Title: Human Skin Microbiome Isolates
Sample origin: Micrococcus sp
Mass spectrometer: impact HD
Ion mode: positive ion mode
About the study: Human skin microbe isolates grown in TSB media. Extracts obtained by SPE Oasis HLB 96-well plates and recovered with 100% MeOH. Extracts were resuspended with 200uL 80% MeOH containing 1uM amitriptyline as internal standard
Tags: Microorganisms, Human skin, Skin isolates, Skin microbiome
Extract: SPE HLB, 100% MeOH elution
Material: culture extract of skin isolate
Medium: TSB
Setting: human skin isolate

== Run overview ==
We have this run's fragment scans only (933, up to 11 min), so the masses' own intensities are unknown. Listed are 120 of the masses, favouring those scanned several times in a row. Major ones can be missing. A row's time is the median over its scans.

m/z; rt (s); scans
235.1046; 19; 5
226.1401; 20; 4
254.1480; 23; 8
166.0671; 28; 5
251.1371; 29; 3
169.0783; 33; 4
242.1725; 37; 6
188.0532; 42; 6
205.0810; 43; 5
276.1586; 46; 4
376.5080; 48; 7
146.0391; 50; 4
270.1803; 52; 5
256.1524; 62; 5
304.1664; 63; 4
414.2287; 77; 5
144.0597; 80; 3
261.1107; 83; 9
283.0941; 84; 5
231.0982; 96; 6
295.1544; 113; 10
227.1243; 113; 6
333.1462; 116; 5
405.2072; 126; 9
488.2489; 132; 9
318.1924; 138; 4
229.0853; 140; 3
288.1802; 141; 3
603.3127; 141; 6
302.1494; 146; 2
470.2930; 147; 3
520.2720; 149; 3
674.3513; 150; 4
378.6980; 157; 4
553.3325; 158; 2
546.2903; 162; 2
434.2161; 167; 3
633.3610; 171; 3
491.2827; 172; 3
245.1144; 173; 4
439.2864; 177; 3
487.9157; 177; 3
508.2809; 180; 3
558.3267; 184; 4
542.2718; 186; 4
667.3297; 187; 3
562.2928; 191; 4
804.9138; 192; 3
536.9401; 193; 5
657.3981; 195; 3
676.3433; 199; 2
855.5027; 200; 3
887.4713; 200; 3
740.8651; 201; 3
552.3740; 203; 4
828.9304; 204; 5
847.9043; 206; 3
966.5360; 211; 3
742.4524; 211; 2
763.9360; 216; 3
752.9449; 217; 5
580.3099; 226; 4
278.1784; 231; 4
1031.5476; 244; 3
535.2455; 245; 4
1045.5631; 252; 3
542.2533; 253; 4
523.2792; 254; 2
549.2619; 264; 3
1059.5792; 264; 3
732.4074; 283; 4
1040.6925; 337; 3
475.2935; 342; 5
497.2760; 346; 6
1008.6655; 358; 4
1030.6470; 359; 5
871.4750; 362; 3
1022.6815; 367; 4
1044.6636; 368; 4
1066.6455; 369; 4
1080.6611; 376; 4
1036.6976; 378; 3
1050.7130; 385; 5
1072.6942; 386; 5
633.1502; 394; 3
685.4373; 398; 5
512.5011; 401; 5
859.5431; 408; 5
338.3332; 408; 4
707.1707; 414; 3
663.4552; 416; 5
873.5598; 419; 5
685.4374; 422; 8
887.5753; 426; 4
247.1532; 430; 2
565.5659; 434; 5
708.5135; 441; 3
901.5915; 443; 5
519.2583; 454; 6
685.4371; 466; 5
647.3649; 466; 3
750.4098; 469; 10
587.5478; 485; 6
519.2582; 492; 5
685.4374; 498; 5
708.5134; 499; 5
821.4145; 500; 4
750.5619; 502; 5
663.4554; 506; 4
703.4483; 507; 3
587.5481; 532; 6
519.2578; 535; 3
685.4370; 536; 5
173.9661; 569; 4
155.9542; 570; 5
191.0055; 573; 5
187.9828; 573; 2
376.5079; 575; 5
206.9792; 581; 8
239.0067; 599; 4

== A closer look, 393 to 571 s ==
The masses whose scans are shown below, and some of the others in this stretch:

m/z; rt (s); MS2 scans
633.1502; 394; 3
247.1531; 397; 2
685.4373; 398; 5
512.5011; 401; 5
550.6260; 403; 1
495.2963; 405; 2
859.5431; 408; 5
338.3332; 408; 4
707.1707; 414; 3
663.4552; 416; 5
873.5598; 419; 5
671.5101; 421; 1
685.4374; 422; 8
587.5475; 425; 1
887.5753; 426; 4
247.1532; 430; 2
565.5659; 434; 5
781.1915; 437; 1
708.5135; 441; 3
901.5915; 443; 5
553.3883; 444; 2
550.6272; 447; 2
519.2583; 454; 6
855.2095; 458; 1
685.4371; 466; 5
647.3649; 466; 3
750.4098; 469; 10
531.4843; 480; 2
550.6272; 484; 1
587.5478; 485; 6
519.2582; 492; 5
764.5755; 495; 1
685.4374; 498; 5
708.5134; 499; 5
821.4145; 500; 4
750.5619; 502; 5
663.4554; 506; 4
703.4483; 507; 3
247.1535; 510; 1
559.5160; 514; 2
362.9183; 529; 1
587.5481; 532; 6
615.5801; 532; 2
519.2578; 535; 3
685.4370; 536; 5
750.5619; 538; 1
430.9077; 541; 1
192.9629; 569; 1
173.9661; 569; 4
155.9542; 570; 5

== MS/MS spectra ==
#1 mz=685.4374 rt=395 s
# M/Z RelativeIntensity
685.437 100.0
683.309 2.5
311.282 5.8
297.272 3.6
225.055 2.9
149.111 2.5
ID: Best ion formula, uncertain: C42H63NaO4P+. This scan alone may not settle the call.

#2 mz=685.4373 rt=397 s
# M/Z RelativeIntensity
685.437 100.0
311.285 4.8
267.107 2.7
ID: Best ion formula, uncertain: C42H63NaO4P+. This scan alone may not settle the call.

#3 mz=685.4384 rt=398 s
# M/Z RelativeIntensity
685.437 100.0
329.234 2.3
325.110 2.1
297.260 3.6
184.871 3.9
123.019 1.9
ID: Best ion formula, uncertain: C42H63NaO4P+. This scan alone may not settle the call.

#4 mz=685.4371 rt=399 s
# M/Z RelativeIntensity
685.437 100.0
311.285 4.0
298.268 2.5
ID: Best ion formula, uncertain: C42H63NaO4P+. This scan alone may not settle the call.

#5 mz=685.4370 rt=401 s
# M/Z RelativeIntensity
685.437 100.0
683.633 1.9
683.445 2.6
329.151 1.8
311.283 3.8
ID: Best ion formula, uncertain: C42H63NaO4P+. This scan alone may not settle the call.

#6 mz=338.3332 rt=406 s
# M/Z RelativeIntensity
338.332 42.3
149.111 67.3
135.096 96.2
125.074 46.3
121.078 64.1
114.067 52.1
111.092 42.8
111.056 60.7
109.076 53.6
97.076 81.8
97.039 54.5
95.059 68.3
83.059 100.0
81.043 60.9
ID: Low-mass fragments fit 111.092 C6H11N2+, 109.076 C6H9N2+, 97.076 C5H9N2+.

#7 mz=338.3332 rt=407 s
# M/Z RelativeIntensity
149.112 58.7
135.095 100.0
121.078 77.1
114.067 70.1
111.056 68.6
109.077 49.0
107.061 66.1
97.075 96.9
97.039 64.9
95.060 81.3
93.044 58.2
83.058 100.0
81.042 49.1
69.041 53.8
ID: Low-mass fragments fit 107.061 C6H7N2+, 97.039 C4H5N2O+, 93.044 C5H5N2+.

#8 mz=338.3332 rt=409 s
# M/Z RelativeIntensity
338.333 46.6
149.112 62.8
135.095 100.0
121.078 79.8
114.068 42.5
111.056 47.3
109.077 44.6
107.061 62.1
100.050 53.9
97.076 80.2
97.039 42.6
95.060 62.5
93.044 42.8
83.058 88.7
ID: Low-mass fragments fit 100.050 C3H6N3O+, 97.076 C5H9N2+.

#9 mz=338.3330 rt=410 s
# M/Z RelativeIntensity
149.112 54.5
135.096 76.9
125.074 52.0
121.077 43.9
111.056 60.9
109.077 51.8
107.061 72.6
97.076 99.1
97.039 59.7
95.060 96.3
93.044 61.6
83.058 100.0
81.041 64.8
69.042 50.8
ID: Low-mass fragments fit 107.061 C6H7N2+, 97.076 C5H9N2+, 97.039 C4H5N2O+, 95.060 C5H7N2+.

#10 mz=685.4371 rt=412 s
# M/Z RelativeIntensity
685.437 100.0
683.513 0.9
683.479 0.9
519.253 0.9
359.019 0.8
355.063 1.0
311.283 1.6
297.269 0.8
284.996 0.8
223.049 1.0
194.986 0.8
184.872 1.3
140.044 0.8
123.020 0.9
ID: Composition C42H63NaO4P+; not identified further. This ion alone may not settle the call.

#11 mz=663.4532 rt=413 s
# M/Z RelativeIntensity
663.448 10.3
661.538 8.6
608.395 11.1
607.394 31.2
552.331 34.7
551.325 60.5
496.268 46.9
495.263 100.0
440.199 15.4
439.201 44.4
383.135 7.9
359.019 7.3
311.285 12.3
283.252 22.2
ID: Composition C42H64O4P+; not identified further. This scan alone may not settle the call.

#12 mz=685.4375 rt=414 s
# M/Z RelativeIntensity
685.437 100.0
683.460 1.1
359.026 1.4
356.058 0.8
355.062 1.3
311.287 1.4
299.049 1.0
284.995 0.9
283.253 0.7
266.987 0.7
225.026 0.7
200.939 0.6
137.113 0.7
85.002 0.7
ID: Composition C42H63NaO4P+; not identified further. This ion alone may not settle the call.

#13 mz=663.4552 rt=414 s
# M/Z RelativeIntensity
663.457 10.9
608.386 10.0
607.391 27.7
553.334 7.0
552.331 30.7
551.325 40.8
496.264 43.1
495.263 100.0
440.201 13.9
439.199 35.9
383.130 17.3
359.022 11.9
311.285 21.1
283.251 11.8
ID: Composition C42H64O4P+; not identified further. This scan alone may not settle the call.

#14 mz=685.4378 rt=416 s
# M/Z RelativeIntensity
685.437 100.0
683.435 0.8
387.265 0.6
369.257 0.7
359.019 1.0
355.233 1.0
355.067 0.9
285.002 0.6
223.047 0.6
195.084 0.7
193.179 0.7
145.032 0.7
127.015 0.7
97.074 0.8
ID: Composition C42H63NaO4P+; not identified further. This ion alone may not settle the call.

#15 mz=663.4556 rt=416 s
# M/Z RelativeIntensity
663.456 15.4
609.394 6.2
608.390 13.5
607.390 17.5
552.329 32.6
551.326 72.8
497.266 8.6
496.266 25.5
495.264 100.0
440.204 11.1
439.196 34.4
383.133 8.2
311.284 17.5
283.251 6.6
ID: Composition C42H64O4P+; not identified further. This scan alone may not settle the call.

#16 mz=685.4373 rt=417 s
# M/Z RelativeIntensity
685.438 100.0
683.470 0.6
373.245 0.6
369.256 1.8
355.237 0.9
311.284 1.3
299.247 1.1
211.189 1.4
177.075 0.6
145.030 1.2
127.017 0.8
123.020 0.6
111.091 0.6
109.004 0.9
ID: Composition C42H63NaO4P+; not identified further. This ion alone may not settle the call.

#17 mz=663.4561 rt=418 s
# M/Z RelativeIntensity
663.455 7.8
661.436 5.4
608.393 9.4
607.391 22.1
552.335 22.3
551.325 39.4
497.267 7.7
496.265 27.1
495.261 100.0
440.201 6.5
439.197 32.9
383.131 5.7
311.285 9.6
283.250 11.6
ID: Composition C42H64O4P+; not identified further. This scan alone may not settle the call.

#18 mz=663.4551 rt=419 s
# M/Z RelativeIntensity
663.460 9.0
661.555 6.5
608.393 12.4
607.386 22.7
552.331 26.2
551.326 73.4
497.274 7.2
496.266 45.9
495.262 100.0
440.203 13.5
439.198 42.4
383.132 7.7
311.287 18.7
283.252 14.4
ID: Composition C42H64O4P+; not identified further. This scan alone may not settle the call.

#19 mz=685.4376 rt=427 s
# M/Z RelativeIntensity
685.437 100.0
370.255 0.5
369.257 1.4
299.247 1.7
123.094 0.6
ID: Tentatively Tris(2,4-di-tert-butylphenyl)phosphate, CC(C)(C)c1ccc(OP(=O)(Oc2ccc(C(C)(C)C)cc2C(C)(C)C)Oc2ccc(C(C)(C)C)cc2C(C)(C)C)c(C(C)(C)C)c1 (C42H63O4P, [M+Na]+). Likely class: Organic phosphoric acids and derivatives. This ion alone may not settle the call.
Assigned peaks:
- 369.257: C28H33+
- 685.437: C42H63NaO4P+ precursor

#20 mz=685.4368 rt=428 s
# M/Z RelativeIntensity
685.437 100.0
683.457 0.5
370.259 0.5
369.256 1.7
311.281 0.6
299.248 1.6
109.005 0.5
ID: Best ion formula, uncertain: C37H67O7P2+. This scan alone may not settle the call.

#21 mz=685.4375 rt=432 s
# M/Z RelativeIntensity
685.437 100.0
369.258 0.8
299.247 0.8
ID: Best ion formula, uncertain: C37H67O7P2+. This scan alone may not settle the call.

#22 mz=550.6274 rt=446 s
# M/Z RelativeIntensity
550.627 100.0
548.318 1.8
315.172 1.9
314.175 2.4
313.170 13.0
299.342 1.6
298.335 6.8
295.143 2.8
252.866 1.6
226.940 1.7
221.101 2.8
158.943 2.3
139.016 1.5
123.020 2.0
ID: Likely inorganic or metal-containing ion. This scan alone may not settle the call.

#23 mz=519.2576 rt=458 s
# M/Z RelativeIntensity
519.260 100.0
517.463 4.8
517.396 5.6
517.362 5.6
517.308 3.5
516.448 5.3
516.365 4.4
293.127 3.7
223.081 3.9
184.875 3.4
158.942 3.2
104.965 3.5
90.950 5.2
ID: Best ion formula, uncertain: C27H34F3N4O3+. This scan alone may not settle the call.

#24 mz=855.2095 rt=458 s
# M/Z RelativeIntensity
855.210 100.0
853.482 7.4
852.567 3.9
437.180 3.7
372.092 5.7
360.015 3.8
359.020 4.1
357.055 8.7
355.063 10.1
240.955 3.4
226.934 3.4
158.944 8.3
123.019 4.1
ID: Best ion formula, uncertain: C42H40NaO18+. This scan alone may not settle the call.
Assigned peaks:
- 355.063: C13H16NaO10+
- 437.180: C22H29O9+
- 855.210: C42H40NaO18+ precursor

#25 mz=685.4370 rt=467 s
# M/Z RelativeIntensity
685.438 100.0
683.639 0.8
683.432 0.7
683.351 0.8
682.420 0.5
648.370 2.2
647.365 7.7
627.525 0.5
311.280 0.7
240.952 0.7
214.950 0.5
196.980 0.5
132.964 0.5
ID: Best ion formula, uncertain: C42H63NaO4P+. This ion alone may not settle the call.

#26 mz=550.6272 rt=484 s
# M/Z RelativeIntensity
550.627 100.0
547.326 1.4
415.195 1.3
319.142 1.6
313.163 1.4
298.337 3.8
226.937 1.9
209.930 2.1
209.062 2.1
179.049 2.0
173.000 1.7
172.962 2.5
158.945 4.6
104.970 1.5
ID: Likely inorganic or metal-containing ion. This scan alone may not settle the call.

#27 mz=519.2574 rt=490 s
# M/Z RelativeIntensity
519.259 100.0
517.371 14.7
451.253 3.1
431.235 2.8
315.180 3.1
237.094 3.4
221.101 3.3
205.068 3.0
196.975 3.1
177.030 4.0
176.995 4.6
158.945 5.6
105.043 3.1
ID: Best ion formula, uncertain: C27H34F3N4O3+. This scan alone may not settle the call.

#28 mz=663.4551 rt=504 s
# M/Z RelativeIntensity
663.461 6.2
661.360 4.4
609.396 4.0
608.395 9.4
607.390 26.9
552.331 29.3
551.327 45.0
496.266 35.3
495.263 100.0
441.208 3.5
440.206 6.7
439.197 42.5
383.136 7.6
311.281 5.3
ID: Tris(2,4-di-tert-butylphenyl)phosphate, C42H63O4P, [M+H]+, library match (level 2). SMILES O(c1ccc(C(C)(C)C)cc1C(C)(C)C)P(=O)(Oc1ccc(C(C)(C)C)cc1C(C)(C)C)Oc1ccc(C(C)(C)C)cc1C(C)(C)C. (Organic acids and derivatives / Organic phosphoric acids and derivatives).
Assigned peaks:
- 551.327: C34H48O4P+
- 607.390: C38H56O4P+ (loss of C4H8)
- 663.461: C42H64O4P+ precursor

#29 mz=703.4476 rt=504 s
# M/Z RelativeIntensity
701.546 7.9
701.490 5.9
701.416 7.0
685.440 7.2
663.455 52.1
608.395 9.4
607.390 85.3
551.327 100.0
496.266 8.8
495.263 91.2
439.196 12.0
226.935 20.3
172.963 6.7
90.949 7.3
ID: Best ion formula, uncertain: C42H65NaO5P+.
Assigned peaks:
- 495.263: C28H41NaO4P+
- 663.455: C42H64O4P+ (loss of HNaO)

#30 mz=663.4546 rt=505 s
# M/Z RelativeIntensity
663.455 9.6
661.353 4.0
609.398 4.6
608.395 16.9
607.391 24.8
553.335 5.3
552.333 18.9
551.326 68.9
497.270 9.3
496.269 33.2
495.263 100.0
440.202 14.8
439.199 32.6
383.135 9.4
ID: Composition C42H64O4P+; not identified further. This scan alone may not settle the call.

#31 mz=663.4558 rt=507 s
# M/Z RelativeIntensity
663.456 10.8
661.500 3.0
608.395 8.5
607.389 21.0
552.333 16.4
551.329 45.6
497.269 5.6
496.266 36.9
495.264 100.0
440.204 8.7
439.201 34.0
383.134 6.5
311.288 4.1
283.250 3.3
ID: Neutral formula C42H63O4P ([M+H]+); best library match Tris(2,4-di-tert-butylphenyl)phosphate, SMILES CC(C)(C)c1ccc(OP(=O)(Oc2ccc(C(C)(C)C)cc2C(C)(C)C)Oc2ccc(C(C)(C)C)cc2C(C)(C)C)c(C(C)(C)C)c1. Regioisomers cannot be ruled out by MS2. Compound class: Organic phosphoric acids and derivatives.
Assigned peaks:
- 551.329: C34H48O4P+
- 607.389: C38H56O4P+ (loss of C4H8)
- 663.456: C42H64O4P+ precursor

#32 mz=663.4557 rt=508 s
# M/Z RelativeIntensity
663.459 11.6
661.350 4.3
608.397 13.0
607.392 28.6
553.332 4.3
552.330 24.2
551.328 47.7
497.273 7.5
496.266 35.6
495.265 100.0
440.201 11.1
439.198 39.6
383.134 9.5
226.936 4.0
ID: Putatively Tris(2,4-di-tert-butylphenyl)phosphate (C42H63O4P, [M+H]+): CC(C)(C)c1ccc(OP(=O)(Oc2ccc(C(C)(C)C)cc2C(C)(C)C)Oc2ccc(C(C)(C)C)cc2C(C)(C)C)c(C(C)(C)C)c1 Stereochemistry is not determined. Class: Organic phosphoric acids and derivatives.
Assigned peaks:
- 495.265: C30H40O4P+
- 551.328: C34H48O4P+
- 607.392: C38H56O4P+ (loss of C4H8)
- 663.459: C42H64O4P+ precursor

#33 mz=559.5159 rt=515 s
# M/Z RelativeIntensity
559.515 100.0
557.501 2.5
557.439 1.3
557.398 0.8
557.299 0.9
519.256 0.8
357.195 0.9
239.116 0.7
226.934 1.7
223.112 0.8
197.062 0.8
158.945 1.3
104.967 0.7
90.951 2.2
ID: Likely inorganic or metal-containing ion. This scan alone may not settle the call.

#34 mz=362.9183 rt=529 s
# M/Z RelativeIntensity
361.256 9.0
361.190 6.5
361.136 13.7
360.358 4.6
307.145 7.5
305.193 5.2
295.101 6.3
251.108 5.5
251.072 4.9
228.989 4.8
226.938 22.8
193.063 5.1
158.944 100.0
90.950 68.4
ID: Likely inorganic or metal-containing ion. This scan alone may not settle the call.

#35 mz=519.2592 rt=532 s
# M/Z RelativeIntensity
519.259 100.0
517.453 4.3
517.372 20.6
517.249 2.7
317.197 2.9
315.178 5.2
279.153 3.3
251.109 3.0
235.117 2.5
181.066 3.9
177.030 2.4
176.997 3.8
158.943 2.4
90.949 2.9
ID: Best ion formula, uncertain: C27H34F3N4O3+. This scan alone may not settle the call.

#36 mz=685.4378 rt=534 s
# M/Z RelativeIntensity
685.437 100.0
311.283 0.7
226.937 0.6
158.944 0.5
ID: Composition C42H63NaO4P+; not identified further. This ion alone may not settle the call.

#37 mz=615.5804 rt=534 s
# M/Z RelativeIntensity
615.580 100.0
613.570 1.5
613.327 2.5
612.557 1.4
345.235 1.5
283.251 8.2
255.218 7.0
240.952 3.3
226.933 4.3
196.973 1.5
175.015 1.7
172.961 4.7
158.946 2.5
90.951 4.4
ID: Likely inorganic or metal-containing ion.

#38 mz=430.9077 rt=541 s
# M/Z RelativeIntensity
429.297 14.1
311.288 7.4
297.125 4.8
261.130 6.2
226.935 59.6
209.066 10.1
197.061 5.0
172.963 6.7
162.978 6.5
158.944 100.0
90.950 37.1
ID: Likely inorganic or metal-containing ion.

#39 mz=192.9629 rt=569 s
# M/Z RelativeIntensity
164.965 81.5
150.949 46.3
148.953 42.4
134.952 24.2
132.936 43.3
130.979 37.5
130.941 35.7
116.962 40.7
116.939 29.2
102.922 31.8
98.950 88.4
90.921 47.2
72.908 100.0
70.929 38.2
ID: Likely inorganic or metal-containing ion.

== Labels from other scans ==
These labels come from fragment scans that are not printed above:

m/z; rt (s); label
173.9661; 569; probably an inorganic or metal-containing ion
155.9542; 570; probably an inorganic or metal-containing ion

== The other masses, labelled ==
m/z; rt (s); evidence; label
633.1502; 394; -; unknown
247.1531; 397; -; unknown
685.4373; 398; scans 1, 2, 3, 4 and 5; tentatively C42H63NaO4P+
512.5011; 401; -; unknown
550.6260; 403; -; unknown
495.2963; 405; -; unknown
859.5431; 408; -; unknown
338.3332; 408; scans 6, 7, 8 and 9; unknown
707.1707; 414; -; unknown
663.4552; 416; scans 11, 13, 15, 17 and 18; probably C42H64O4P+
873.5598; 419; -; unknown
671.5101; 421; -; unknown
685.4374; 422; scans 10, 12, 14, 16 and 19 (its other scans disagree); tentatively Tris(2,4-di-tert-butylphenyl)phosphate, C42H63O4P [M+Na]+, usually a lab contaminant
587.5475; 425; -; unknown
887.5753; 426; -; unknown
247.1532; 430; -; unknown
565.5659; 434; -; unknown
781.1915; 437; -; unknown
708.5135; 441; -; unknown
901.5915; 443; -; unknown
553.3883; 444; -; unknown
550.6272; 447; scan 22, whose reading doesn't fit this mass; unknown
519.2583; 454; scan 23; tentatively C27H34F3N4O3+
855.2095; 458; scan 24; tentatively C42H40NaO18+
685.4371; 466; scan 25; tentatively C42H63NaO4P+
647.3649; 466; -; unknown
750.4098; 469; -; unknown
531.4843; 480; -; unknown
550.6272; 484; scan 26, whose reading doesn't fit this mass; unknown
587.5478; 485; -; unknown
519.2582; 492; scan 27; tentatively C27H34F3N4O3+
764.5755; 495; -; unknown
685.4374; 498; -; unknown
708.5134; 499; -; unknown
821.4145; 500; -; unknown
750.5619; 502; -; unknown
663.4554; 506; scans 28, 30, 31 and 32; putatively Tris(2,4-di-tert-butylphenyl)phosphate, C42H63O4P [M+H]+, usually a lab contaminant
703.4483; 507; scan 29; tentatively C42H65NaO5P+
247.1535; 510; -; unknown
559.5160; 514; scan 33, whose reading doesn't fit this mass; unknown
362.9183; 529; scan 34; probably an inorganic or metal-containing ion
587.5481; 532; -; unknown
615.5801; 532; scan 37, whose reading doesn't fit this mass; unknown
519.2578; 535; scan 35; tentatively C27H34F3N4O3+
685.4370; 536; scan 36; probably C42H63NaO4P+
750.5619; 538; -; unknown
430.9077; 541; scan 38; probably an inorganic or metal-containing ion
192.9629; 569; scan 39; probably an inorganic or metal-containing ion